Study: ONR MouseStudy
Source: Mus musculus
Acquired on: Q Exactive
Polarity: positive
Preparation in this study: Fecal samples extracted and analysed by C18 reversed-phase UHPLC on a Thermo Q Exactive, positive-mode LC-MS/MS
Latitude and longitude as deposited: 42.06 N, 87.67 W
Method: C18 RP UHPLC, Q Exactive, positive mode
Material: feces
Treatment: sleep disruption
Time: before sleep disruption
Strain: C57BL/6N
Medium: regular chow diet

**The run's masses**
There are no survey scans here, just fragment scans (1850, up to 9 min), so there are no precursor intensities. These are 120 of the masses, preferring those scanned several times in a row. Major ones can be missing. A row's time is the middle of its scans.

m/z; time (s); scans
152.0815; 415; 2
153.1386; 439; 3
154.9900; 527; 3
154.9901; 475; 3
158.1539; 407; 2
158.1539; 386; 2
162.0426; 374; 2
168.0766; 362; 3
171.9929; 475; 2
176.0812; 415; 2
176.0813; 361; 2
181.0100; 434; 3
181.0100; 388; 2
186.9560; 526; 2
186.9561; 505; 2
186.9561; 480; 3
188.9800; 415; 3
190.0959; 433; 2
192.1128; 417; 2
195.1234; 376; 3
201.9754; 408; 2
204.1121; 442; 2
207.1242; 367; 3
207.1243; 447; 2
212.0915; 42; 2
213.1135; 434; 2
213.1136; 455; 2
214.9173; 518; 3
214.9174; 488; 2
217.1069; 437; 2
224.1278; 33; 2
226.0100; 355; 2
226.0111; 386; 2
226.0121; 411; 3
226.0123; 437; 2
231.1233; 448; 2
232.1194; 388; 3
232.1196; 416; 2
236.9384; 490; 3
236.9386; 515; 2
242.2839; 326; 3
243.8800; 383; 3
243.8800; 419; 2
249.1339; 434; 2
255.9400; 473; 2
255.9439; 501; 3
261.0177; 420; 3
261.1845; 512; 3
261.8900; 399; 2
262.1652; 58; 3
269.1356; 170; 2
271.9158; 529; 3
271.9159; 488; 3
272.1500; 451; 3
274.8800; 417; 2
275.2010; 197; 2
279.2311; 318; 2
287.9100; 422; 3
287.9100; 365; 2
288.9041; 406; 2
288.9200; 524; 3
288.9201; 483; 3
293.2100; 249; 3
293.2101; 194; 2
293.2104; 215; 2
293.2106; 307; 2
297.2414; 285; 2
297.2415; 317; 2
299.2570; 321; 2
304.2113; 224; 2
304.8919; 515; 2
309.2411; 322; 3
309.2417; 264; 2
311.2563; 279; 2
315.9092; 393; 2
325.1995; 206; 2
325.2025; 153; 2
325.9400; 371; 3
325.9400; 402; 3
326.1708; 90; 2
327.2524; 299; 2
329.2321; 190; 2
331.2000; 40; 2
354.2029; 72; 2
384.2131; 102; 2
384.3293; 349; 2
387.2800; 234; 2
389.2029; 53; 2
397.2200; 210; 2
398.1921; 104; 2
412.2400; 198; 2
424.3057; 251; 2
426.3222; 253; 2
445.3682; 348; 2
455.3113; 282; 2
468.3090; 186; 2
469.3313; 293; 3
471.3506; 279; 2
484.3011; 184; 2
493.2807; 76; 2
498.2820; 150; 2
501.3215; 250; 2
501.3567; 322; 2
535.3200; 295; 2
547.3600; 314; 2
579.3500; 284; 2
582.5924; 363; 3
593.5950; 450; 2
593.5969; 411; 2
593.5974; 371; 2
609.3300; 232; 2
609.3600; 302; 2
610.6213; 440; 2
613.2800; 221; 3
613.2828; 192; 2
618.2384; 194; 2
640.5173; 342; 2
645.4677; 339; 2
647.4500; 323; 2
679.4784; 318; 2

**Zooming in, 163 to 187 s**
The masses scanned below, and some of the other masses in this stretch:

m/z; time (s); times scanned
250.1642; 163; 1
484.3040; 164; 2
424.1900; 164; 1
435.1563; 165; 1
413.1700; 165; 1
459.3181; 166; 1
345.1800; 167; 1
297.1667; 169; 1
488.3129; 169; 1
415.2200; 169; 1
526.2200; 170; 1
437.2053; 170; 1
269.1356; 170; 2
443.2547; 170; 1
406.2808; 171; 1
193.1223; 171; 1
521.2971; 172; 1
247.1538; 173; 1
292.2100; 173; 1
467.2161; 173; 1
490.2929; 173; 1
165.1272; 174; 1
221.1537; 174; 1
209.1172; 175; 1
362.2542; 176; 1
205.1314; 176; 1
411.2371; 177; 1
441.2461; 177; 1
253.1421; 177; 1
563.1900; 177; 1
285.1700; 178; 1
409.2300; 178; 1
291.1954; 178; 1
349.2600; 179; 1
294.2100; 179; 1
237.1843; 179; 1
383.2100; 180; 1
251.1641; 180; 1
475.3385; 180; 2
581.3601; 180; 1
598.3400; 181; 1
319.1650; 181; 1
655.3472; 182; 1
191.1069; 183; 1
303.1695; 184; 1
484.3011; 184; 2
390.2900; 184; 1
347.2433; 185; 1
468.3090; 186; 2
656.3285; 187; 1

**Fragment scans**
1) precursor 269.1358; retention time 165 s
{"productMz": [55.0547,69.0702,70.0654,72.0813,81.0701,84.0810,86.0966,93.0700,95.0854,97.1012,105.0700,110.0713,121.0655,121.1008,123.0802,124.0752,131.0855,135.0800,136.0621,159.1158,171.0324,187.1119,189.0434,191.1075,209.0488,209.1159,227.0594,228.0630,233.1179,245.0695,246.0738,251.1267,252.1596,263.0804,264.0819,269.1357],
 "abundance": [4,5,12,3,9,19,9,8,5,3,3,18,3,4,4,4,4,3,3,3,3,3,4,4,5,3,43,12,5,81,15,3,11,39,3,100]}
Fragments with one fitting formula: 131.0855 C10H11+, 95.0854 C7H11+, 93.0700 C7H9+, 86.0966 C5H12N+, 84.0810 C5H10N+, 81.0701 C6H9+, 70.0654 C4H8N+, 69.0702 C5H9+. Formula: undetermined. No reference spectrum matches.

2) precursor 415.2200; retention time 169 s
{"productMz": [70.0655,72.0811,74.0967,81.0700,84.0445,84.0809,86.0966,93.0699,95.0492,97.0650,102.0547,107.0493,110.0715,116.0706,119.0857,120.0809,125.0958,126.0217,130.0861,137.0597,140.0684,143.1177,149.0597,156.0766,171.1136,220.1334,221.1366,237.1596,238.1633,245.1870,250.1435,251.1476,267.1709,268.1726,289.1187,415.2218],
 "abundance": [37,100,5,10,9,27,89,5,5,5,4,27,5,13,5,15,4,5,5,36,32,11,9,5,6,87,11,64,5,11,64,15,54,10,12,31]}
Ion C23H31N2O5+, likely [M+H]+ of C23H30N2O5; structure open. Confidence 0.95.
Peak assignments: 415.2218 C23H31N2O5+ (precursor) | 289.1187 C15H17N2O4+ | 267.1709 C14H23N2O3+ | 250.1435 C14H20NO3+ | 245.1870 C12H25N2O3+ | 237.1596 C13H21N2O2+ | 220.1334 C13H18NO2+ | 171.1136 C8H15N2O2+ | 149.0597 C9H9O2+ | 143.1177 C7H15N2O+ | 137.0597 C8H9O2+ | 130.0861 C6H12NO2+ | 125.0958 C8H13O+ | 120.0809 C8H10N+ | 119.0857 C9H11+ | 116.0706 C5H10NO2+ | 107.0493 C7H7O+ | 102.0547 C4H8NO2+ | 97.0650 C6H9O+ | 95.0492 C6H7O+ | 93.0699 C7H9+ | 86.0966 C5H12N+ | 84.0809 C5H10N+ | 84.0445 C4H6NO+ | 81.0700 C6H9+ | 74.0967 C4H12N+ | 72.0811 C4H10N+ | 70.0655 C4H8N+
Chance of each structure for C23H30N2O5 [M+H]+: COc1cc(CCC(=O)NCCCCNC(=O)CCc2ccc(O)cc2)ccc1O (in silico) (21%) | other (79%)

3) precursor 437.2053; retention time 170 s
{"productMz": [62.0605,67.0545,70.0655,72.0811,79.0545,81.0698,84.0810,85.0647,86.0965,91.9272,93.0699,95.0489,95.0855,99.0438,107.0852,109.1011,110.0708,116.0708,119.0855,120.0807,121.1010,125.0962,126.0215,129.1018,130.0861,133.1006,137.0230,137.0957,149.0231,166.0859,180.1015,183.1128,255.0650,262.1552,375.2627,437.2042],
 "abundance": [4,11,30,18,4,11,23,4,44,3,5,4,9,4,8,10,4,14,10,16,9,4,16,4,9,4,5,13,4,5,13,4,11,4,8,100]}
Comes out with scan 2, and together they fit one molecule, C23H30N2O5, as [M+H]+ there and [M+Na]+ here. So this ion is probably C23H30N2NaO5+.
Peak assignments: 437.2042 C23H30N2NaO5+ (precursor) | 262.1552 C17H21NNa+ | 255.0650 C15H11O4+ | 183.1128 C9H15N2O2+ | 180.1015 C10H14NO2+ | 166.0859 C9H12NO2+ | 149.0231 C8H5O3+ | 137.0957 C9H13O+ | 137.0230 C7H5O3+ | 130.0861 C6H12NO2+ | 129.1018 C6H13N2O+ | 125.0962 C8H13O+ | 120.0807 C8H10N+ | 119.0855 C9H11+ | 116.0708 C5H10NO2+ | 109.1011 C8H13+ | 107.0852 C8H11+ | 99.0438 C5H7O2+ | 95.0855 C7H11+ | 95.0489 C6H7O+ | 93.0699 C7H9+ | 86.0965 C5H12N+ | 85.0647 C5H9O+ | 84.0810 C5H10N+ | 81.0698 C6H9+ | 79.0545 C6H7+ | 72.0811 C4H10N+ | 70.0655 C4H8N+ | 67.0545 C5H7+ | 62.0605 C2H8NO+

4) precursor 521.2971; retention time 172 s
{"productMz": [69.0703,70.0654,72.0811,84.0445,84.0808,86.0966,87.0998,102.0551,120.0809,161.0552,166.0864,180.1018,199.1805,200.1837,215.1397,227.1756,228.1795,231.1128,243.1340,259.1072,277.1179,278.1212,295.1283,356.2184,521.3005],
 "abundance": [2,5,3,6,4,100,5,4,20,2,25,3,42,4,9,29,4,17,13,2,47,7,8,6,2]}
Ion C26H41N4O7+, likely [M+H]+ of C26H40N4O7; structure open. Confidence 1.00.
Peak assignments: 521.3005 C26H41N4O7+ (precursor) | 356.2184 C17H30N3O5+ | 295.1283 C14H19N2O5+ | 277.1179 C14H17N2O4+ | 243.1340 C11H19N2O4+ | 231.1128 C13H15N2O2+ | 227.1756 C12H23N2O2+ | 215.1397 C10H19N2O3+ | 199.1805 C11H23N2O+ | 166.0864 C9H12NO2+ | 120.0809 C8H10N+ | 86.0966 C5H12N+ | 84.0445 C4H6NO+ | 70.0654 C4H8N+
Chance of each structure for C26H40N4O7 [M+H]+: CCC(C)C(N)C(=O)NC(C(=O)NC(CCC(=O)O)C(=O)NC(Cc1ccccc1)C(=O)O)C(C)CC (in silico) (11%) | CCC(C)C(N)C(=O)NC(CC(C)C)C(=O)NC(CCC(=O)O)C(=O)NC(Cc1ccccc1)C(=O)O (in silico) (4%) | CCC(C)C(NC(=O)C(N)CC(C)C)C(=O)NC(CCC(=O)O)C(=O)NC(Cc1ccccc1)C(=O)O (in silico) (4%) | other (81%)

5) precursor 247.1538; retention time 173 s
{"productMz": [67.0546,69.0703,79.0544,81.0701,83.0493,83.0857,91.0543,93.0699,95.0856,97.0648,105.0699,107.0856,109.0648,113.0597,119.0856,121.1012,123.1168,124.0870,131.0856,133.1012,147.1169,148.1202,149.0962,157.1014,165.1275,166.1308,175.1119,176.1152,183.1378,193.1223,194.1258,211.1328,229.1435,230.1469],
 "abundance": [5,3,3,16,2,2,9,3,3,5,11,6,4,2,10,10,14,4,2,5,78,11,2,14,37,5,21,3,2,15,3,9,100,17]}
Ion C12H23O5+, likely [M+H]+ of C12H22O5; structure open. Confidence 0.99.
Peak assignments: 229.1435 C12H21O4+ loss of H2O | 211.1328 C12H19O3+ loss of 2 H2O | 193.1223 C12H17O2+ loss of 3 H2O | 175.1119 C12H15O+ | 165.1275 C11H17O+ | 157.1014 C12H13+ | 147.1169 C11H15+ | 123.1168 C9H15+ | 119.0856 C9H11+ | 107.0856 C8H11+ | 105.0699 C8H9+ | 97.0648 C6H9O+ | 91.0543 C7H7+ | 81.0701 C6H9+ | 67.0546 C5H7+
Chance of each structure for C12H22O5 [M+H]+: 3-hydroxydodecanedioic acid, O=C(O)CCCCCCCCC(O)CC(=O)O (43%) | 6-hydroxydodecanedioic acid, O=C(O)CCCCCC(O)CCCCC(=O)O (8%) | 5-hydroxydodecanedioic acid, O=C(O)CCCCCCC(O)CCCC(=O)O (5%) | other (44%)

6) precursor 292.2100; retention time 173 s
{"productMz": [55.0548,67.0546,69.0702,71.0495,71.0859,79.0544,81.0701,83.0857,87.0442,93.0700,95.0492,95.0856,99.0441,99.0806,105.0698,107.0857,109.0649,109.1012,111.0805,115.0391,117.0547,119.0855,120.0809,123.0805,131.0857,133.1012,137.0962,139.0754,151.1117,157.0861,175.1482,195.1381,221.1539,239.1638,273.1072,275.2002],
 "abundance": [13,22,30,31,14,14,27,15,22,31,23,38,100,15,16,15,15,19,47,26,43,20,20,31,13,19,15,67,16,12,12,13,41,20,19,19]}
The ion is C14H30NO5+. Confidence 0.99.
Peak assignments: 239.1638 C14H23O3+ loss of 2 H2O + NH3 | 221.1539 C14H21O2+ | 195.1381 C12H19O2+ | 175.1482 C13H19+ | 157.0861 C8H13O3+ | 151.1117 C10H15O+ | 139.0754 C8H11O2+ | 137.0962 C9H13O+ | 131.0857 C10H11+ | 123.0805 C8H11O+ | 119.0855 C9H11+ | 117.0547 C5H9O3+ | 115.0391 C5H7O3+ | 111.0805 C7H11O+ | 109.1012 C8H13+ | 109.0649 C7H9O+ | 107.0857 C8H11+ | 105.0698 C8H9+ | 99.0806 C6H11O+ | 99.0441 C5H7O2+ | 95.0856 C7H11+ | 95.0492 C6H7O+ | 93.0700 C7H9+ | 87.0442 C4H7O2+ | 83.0857 C6H11+ | 81.0701 C6H9+ | 79.0544 C6H7+ | 71.0859 C5H11+ | 71.0495 C4H7O+ | 69.0702 C5H9+ | 67.0546 C5H7+ | 55.0548 C4H7+

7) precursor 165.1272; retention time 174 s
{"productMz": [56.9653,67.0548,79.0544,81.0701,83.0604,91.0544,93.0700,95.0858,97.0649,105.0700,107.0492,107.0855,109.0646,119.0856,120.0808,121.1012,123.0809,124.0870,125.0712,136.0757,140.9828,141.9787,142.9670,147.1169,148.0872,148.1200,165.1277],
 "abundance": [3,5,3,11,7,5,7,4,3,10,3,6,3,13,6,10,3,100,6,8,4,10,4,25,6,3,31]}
The ion is C11H17O+. Possibly formed in the source. Confidence 1.00.
Peak assignments: 165.1277 C11H17O+ (precursor) | 147.1169 C11H15+ loss of H2O | 119.0856 C9H11+ loss of C2H6O | 107.0855 C8H11+ loss of C3H6O | 105.0700 C8H9+ loss of C3H8O | 95.0858 C7H11+ loss of C4H6O | 93.0700 C7H9+ loss of C4H8O | 91.0544 C7H7+ loss of C4H10O | 81.0701 C6H9+ loss of C5H8O | 67.0548 C5H7+ loss of C6H10O

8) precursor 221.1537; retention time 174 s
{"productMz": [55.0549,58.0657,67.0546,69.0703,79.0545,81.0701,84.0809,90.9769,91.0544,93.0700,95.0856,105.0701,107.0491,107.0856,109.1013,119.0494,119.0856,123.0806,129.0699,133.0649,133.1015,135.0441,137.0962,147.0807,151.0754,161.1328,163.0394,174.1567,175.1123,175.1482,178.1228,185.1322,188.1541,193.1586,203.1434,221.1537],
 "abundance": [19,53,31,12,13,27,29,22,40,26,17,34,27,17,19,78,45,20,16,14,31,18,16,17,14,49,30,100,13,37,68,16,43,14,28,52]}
Precursor loses H2O to 203.1434, 2 H2O to 185.1322, CH2O2 to 175.1482, C2H4O2 to 161.1328. Fragments with one fitting formula: 161.1328 C12H17+, 119.0856 C9H11+, 109.1013 C8H13+, 107.0856 C8H11+, 105.0701 C8H9+, 95.0856 C7H11+, 93.0700 C7H9+, 91.0544 C7H7+, 84.0809 C5H10N+, 81.0701 C6H9+, 79.0545 C6H7+, 69.0703 C5H9+, 67.0546 C5H7+, 58.0657 C3H8N+, 55.0549 C4H7+. Formula: undetermined. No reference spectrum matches.

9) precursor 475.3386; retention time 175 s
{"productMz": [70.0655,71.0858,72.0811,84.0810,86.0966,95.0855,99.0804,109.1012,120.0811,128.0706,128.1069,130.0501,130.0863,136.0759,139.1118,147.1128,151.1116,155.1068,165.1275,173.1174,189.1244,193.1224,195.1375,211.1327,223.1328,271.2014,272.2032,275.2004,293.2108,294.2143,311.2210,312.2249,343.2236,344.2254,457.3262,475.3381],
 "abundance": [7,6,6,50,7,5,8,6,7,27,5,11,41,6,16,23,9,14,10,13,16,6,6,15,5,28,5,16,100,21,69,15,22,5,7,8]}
Ion formula probably C24H47N2O7+. Confidence 0.59.
Peak assignments: 475.3381 C24H47N2O7+ (precursor) | 457.3262 C24H45N2O6+ loss of H2O | 343.2236 C17H31N2O5+ | 311.2210 C18H31O4+ | 271.2014 C14H27N2O3+ | 223.1328 C13H19O3+ | 211.1327 C12H19O3+ | 195.1375 C12H19O2+ | 193.1224 C12H17O2+ | 189.1244 C8H17N2O3+ | 173.1174 C9H17O3+ | 165.1275 C11H17O+ | 155.1068 C9H15O2+ | 151.1116 C10H15O+ | 147.1128 C6H15N2O2+ | 139.1118 C9H15O+ | 136.0759 C8H10NO+ | 130.0863 C6H12NO2+ | 130.0501 C5H8NO3+ | 128.1069 C7H14NO+ | 128.0706 C6H10NO2+ | 120.0811 C8H10N+ | 109.1012 C8H13+ | 99.0804 C6H11O+ | 95.0855 C7H11+ | 86.0966 C5H12N+ | 84.0810 C5H10N+ | 72.0811 C4H10N+ | 71.0858 C5H11+ | 70.0655 C4H8N+

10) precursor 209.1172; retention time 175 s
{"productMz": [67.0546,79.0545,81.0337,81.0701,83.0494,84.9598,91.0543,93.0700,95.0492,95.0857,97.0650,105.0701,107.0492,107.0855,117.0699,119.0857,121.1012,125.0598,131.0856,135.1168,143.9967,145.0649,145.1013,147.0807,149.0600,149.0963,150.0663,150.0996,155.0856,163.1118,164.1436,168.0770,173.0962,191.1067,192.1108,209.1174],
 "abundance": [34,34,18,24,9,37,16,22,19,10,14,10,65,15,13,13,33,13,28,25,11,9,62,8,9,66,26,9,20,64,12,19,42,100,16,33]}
The ion is C12H17O3+. Confidence 1.00.
Peak assignments: 209.1174 C12H17O3+ (precursor) | 191.1067 C12H15O2+ loss of H2O | 173.0962 C12H13O+ loss of 2 H2O | 163.1118 C11H15O+ loss of CH2O2 | 155.0856 C12H11+ loss of 3 H2O | 149.0963 C10H13O+ loss of C2H4O2 | 149.0600 C9H9O2+ loss of C3H8O | 147.0807 C10H11O+ loss of C2H6O2 | 145.1013 C11H13+ loss of CH2O2 + H2O | 145.0649 C10H9O+ | 135.1168 C10H15+ loss of C2H2O3 | 131.0856 C10H11+ loss of C2H6O3 | 125.0598 C7H9O2+ loss of C5H8O | 119.0857 C9H11+ loss of C3H6O3 | 117.0699 C9H9+ loss of C3H8O3 | 107.0855 C8H11+ | 107.0492 C7H7O+ | 105.0701 C8H9+ | 97.0650 C6H9O+ | 95.0857 C7H11+ | 95.0492 C6H7O+ | 93.0700 C7H9+ | 91.0543 C7H7+ | 83.0494 C5H7O+ | 81.0701 C6H9+ | 81.0337 C5H5O+ | 79.0545 C6H7+ | 67.0546 C5H7+

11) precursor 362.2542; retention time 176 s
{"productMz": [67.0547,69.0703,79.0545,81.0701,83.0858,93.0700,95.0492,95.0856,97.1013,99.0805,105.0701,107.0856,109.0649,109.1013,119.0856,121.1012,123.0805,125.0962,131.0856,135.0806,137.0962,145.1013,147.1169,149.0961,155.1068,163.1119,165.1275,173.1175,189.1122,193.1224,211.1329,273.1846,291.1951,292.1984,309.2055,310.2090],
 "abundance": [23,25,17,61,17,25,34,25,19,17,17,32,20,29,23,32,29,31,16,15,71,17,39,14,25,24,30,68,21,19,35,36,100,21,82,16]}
The ion is C18H36NO6+. Confidence 1.00.
Peak assignments: 309.2055 C18H29O4+ loss of 2 H2O + NH3 | 291.1951 C18H27O3+ | 273.1846 C18H25O2+ | 193.1224 C12H17O2+ | 189.1122 C9H17O4+ | 173.1175 C9H17O3+ | 165.1275 C11H17O+ | 163.1119 C11H15O+ | 155.1068 C9H15O2+ | 149.0961 C10H13O+ | 147.1169 C11H15+ | 145.1013 C11H13+ | 137.0962 C9H13O+ | 135.0806 C9H11O+ | 131.0856 C10H11+ | 125.0962 C8H13O+ | 123.0805 C8H11O+ | 119.0856 C9H11+ | 109.1013 C8H13+ | 109.0649 C7H9O+ | 107.0856 C8H11+ | 105.0701 C8H9+ | 99.0805 C6H11O+ | 97.1013 C7H13+ | 95.0856 C7H11+ | 95.0492 C6H7O+ | 93.0700 C7H9+ | 83.0858 C6H11+ | 81.0701 C6H9+ | 79.0545 C6H7+ | 69.0703 C5H9+ | 67.0547 C5H7+

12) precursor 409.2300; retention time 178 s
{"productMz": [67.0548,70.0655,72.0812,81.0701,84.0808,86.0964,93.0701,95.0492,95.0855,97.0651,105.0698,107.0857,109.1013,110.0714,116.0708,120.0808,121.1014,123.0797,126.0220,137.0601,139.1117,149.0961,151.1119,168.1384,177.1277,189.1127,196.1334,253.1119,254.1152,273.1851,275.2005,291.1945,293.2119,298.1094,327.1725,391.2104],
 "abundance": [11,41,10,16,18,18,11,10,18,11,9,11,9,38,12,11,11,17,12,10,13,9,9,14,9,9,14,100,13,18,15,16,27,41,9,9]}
Fragments with one fitting formula: 120.0808 C8H10N+, 116.0708 C5H10NO2+, 109.1013 C8H13+, 107.0857 C8H11+, 105.0698 C8H9+, 95.0855 C7H11+, 93.0701 C7H9+, 86.0964 C5H12N+, 84.0808 C5H10N+, 81.0701 C6H9+, 72.0812 C4H10N+, 70.0655 C4H8N+, 67.0548 C5H7+. Formula: undetermined. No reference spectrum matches.

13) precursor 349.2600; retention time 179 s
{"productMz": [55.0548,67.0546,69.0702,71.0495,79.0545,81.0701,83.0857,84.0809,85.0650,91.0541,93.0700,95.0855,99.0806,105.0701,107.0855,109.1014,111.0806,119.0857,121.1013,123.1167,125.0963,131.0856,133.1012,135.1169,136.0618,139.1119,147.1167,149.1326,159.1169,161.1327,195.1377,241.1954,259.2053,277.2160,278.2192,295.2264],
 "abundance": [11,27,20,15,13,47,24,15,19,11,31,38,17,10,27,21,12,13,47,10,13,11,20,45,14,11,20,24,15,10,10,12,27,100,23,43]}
Fragments with one fitting formula: 161.1327 C12H17+, 159.1169 C12H15+, 149.1326 C11H17+, 147.1167 C11H15+, 135.1169 C10H15+, 131.0856 C10H11+, 123.1167 C9H15+, 119.0857 C9H11+, 109.1014 C8H13+, 107.0855 C8H11+, 105.0701 C8H9+, 95.0855 C7H11+, 93.0700 C7H9+, 91.0541 C7H7+, 84.0809 C5H10N+, 83.0857 C6H11+, 81.0701 C6H9+, 79.0545 C6H7+, 69.0702 C5H9+, 67.0546 C5H7+, 55.0548 C4H7+. Formula: undetermined. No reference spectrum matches.

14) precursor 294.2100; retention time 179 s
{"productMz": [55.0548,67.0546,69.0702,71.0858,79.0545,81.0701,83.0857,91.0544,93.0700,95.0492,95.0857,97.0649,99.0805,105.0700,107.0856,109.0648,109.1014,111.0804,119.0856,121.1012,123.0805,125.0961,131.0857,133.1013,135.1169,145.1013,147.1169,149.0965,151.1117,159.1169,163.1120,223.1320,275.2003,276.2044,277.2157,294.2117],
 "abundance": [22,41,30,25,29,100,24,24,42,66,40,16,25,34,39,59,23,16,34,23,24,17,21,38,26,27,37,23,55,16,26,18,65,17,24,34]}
Fragments with one fitting formula: 93.0700 C7H9+, 91.0544 C7H7+, 83.0857 C6H11+, 81.0701 C6H9+, 79.0545 C6H7+, 71.0858 C5H11+, 69.0702 C5H9+, 67.0546 C5H7+, 55.0548 C4H7+. Formula: undetermined. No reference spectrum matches.

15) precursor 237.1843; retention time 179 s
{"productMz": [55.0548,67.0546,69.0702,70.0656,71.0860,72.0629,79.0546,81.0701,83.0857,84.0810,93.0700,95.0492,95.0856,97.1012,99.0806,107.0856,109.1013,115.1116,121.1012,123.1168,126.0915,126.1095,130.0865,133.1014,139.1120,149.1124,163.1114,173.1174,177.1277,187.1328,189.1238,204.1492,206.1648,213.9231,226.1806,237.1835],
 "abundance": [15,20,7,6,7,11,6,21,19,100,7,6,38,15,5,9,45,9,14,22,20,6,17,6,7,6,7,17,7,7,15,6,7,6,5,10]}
Fragments with one fitting formula: 123.1168 C9H15+, 109.1013 C8H13+, 107.0856 C8H11+, 97.1012 C7H13+, 95.0856 C7H11+, 93.0700 C7H9+, 83.0857 C6H11+, 81.0701 C6H9+, 79.0546 C6H7+, 71.0860 C5H11+, 69.0702 C5H9+, 67.0546 C5H7+, 55.0548 C4H7+. Formula: undetermined. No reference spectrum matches.

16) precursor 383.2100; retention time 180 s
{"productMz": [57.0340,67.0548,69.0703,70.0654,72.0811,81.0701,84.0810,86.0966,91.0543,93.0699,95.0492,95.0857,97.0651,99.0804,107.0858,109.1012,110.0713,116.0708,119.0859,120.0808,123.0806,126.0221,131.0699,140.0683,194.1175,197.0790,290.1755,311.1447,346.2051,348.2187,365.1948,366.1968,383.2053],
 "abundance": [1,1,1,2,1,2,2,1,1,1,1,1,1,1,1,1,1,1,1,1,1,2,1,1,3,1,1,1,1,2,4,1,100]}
Fragments with one fitting formula: 120.0808 C8H10N+, 119.0859 C9H11+, 116.0708 C5H10NO2+, 109.1012 C8H13+, 107.0858 C8H11+, 95.0857 C7H11+, 93.0699 C7H9+, 91.0543 C7H7+, 86.0966 C5H12N+, 84.0810 C5H10N+, 81.0701 C6H9+, 72.0811 C4H10N+, 70.0654 C4H8N+, 69.0703 C5H9+, 67.0548 C5H7+, 57.0340 C3H5O+. Formula: undetermined. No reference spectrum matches.

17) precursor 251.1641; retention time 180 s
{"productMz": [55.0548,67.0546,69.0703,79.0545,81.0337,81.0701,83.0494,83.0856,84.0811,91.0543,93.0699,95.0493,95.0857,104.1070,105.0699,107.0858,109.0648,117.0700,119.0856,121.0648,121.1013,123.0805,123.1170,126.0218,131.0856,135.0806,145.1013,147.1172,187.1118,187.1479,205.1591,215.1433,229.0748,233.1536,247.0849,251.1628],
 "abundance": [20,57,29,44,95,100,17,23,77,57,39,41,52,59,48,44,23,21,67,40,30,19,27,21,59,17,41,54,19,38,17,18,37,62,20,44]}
Precursor loses H2O to 233.1536, 2 H2O to 215.1433, CH2O2 to 205.1591, CH2O2 + H2O to 187.1479. Fragments with one fitting formula: 147.1172 C11H15+, 145.1013 C11H13+, 131.0856 C10H11+, 123.1170 C9H15+, 119.0856 C9H11+, 117.0700 C9H9+, 107.0858 C8H11+, 105.0699 C8H9+, 104.1070 C5H14NO+, 95.0857 C7H11+, 93.0699 C7H9+, 91.0543 C7H7+, 84.0811 C5H10N+, 83.0856 C6H11+, 81.0701 C6H9+, 79.0545 C6H7+, 69.0703 C5H9+, 67.0546 C5H7+, 55.0548 C4H7+. Formula: undetermined. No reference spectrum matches.

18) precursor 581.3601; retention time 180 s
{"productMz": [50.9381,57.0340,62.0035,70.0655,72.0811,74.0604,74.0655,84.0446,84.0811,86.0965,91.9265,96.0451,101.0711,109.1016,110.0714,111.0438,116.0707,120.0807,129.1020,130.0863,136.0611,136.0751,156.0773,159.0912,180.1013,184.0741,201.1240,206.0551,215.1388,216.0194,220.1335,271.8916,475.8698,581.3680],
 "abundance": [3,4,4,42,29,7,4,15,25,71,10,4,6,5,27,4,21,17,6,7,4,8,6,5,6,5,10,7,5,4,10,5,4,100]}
Fragments with one fitting formula: 120.0807 C8H10N+, 116.0707 C5H10NO2+, 109.1016 C8H13+, 101.0711 C4H9N2O+, 96.0451 C5H6NO+, 86.0965 C5H12N+, 84.0811 C5H10N+, 84.0446 C4H6NO+, 74.0604 C3H8NO+, 72.0811 C4H10N+, 70.0655 C4H8N+, 57.0340 C3H5O+. Formula: undetermined. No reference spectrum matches.

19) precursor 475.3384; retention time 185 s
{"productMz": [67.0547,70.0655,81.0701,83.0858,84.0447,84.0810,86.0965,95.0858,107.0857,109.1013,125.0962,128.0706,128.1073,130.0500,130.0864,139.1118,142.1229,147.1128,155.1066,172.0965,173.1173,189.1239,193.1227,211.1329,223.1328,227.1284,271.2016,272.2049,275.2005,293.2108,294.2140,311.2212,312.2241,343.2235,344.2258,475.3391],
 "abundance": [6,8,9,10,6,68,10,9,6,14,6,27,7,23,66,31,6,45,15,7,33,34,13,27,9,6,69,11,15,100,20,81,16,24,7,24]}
Fragments with one fitting formula: 130.0500 C5H8NO3+, 109.1013 C8H13+, 107.0857 C8H11+, 95.0858 C7H11+, 86.0965 C5H12N+, 84.0810 C5H10N+, 84.0447 C4H6NO+, 83.0858 C6H11+, 81.0701 C6H9+, 70.0655 C4H8N+, 67.0547 C5H7+. Formula: undetermined. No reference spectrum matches.

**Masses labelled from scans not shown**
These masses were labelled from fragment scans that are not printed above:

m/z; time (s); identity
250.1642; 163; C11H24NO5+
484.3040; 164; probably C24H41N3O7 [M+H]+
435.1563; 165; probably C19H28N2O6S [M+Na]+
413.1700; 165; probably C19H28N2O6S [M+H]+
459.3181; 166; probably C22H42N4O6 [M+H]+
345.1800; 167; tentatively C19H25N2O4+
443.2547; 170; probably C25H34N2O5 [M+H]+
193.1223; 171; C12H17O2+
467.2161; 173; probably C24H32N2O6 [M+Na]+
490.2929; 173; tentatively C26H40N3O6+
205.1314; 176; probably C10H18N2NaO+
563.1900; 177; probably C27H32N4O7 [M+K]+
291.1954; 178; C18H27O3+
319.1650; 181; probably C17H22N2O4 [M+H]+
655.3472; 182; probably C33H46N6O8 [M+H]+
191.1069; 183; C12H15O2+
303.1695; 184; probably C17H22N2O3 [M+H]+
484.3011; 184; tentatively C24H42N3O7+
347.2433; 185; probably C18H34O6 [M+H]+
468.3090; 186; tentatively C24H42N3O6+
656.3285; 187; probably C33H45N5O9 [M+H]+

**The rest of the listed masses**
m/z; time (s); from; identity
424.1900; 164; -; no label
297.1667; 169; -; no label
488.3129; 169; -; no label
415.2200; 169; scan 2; probably C23H30N2O5 [M+H]+
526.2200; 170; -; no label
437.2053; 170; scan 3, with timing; probably [M+Na]+ of the molecule that gives 415.2200 (C23H30N2O5)
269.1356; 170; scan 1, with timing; probably [M+Na]+ of the molecule that gives 247.1538 (C12H22O5)
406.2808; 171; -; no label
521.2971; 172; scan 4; probably C26H40N4O7 [M+H]+
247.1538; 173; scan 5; probably C12H22O5 [M+H]+
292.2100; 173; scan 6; C14H30NO5+
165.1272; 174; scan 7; C11H17O+
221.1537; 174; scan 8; no label
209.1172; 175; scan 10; C12H17O3+
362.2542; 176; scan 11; C18H36NO6+
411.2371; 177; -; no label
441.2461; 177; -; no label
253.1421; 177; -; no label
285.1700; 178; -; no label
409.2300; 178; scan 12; no label
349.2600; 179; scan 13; no label
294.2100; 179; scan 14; no label
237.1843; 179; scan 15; no label
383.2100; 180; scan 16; no label
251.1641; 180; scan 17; no label
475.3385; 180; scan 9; tentatively C24H47N2O7+
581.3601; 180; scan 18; no label
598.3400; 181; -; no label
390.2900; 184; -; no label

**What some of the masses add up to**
- At 169 s, 2 masses probably come from one molecule, C23H30N2O5: 415.2200 [M+H]+ and 437.2053 [M+Na]+.
- At 173 s, 2 masses probably come from one molecule, C12H22O5: 247.1538 [M+H]+ and 269.1356 [M+Na]+.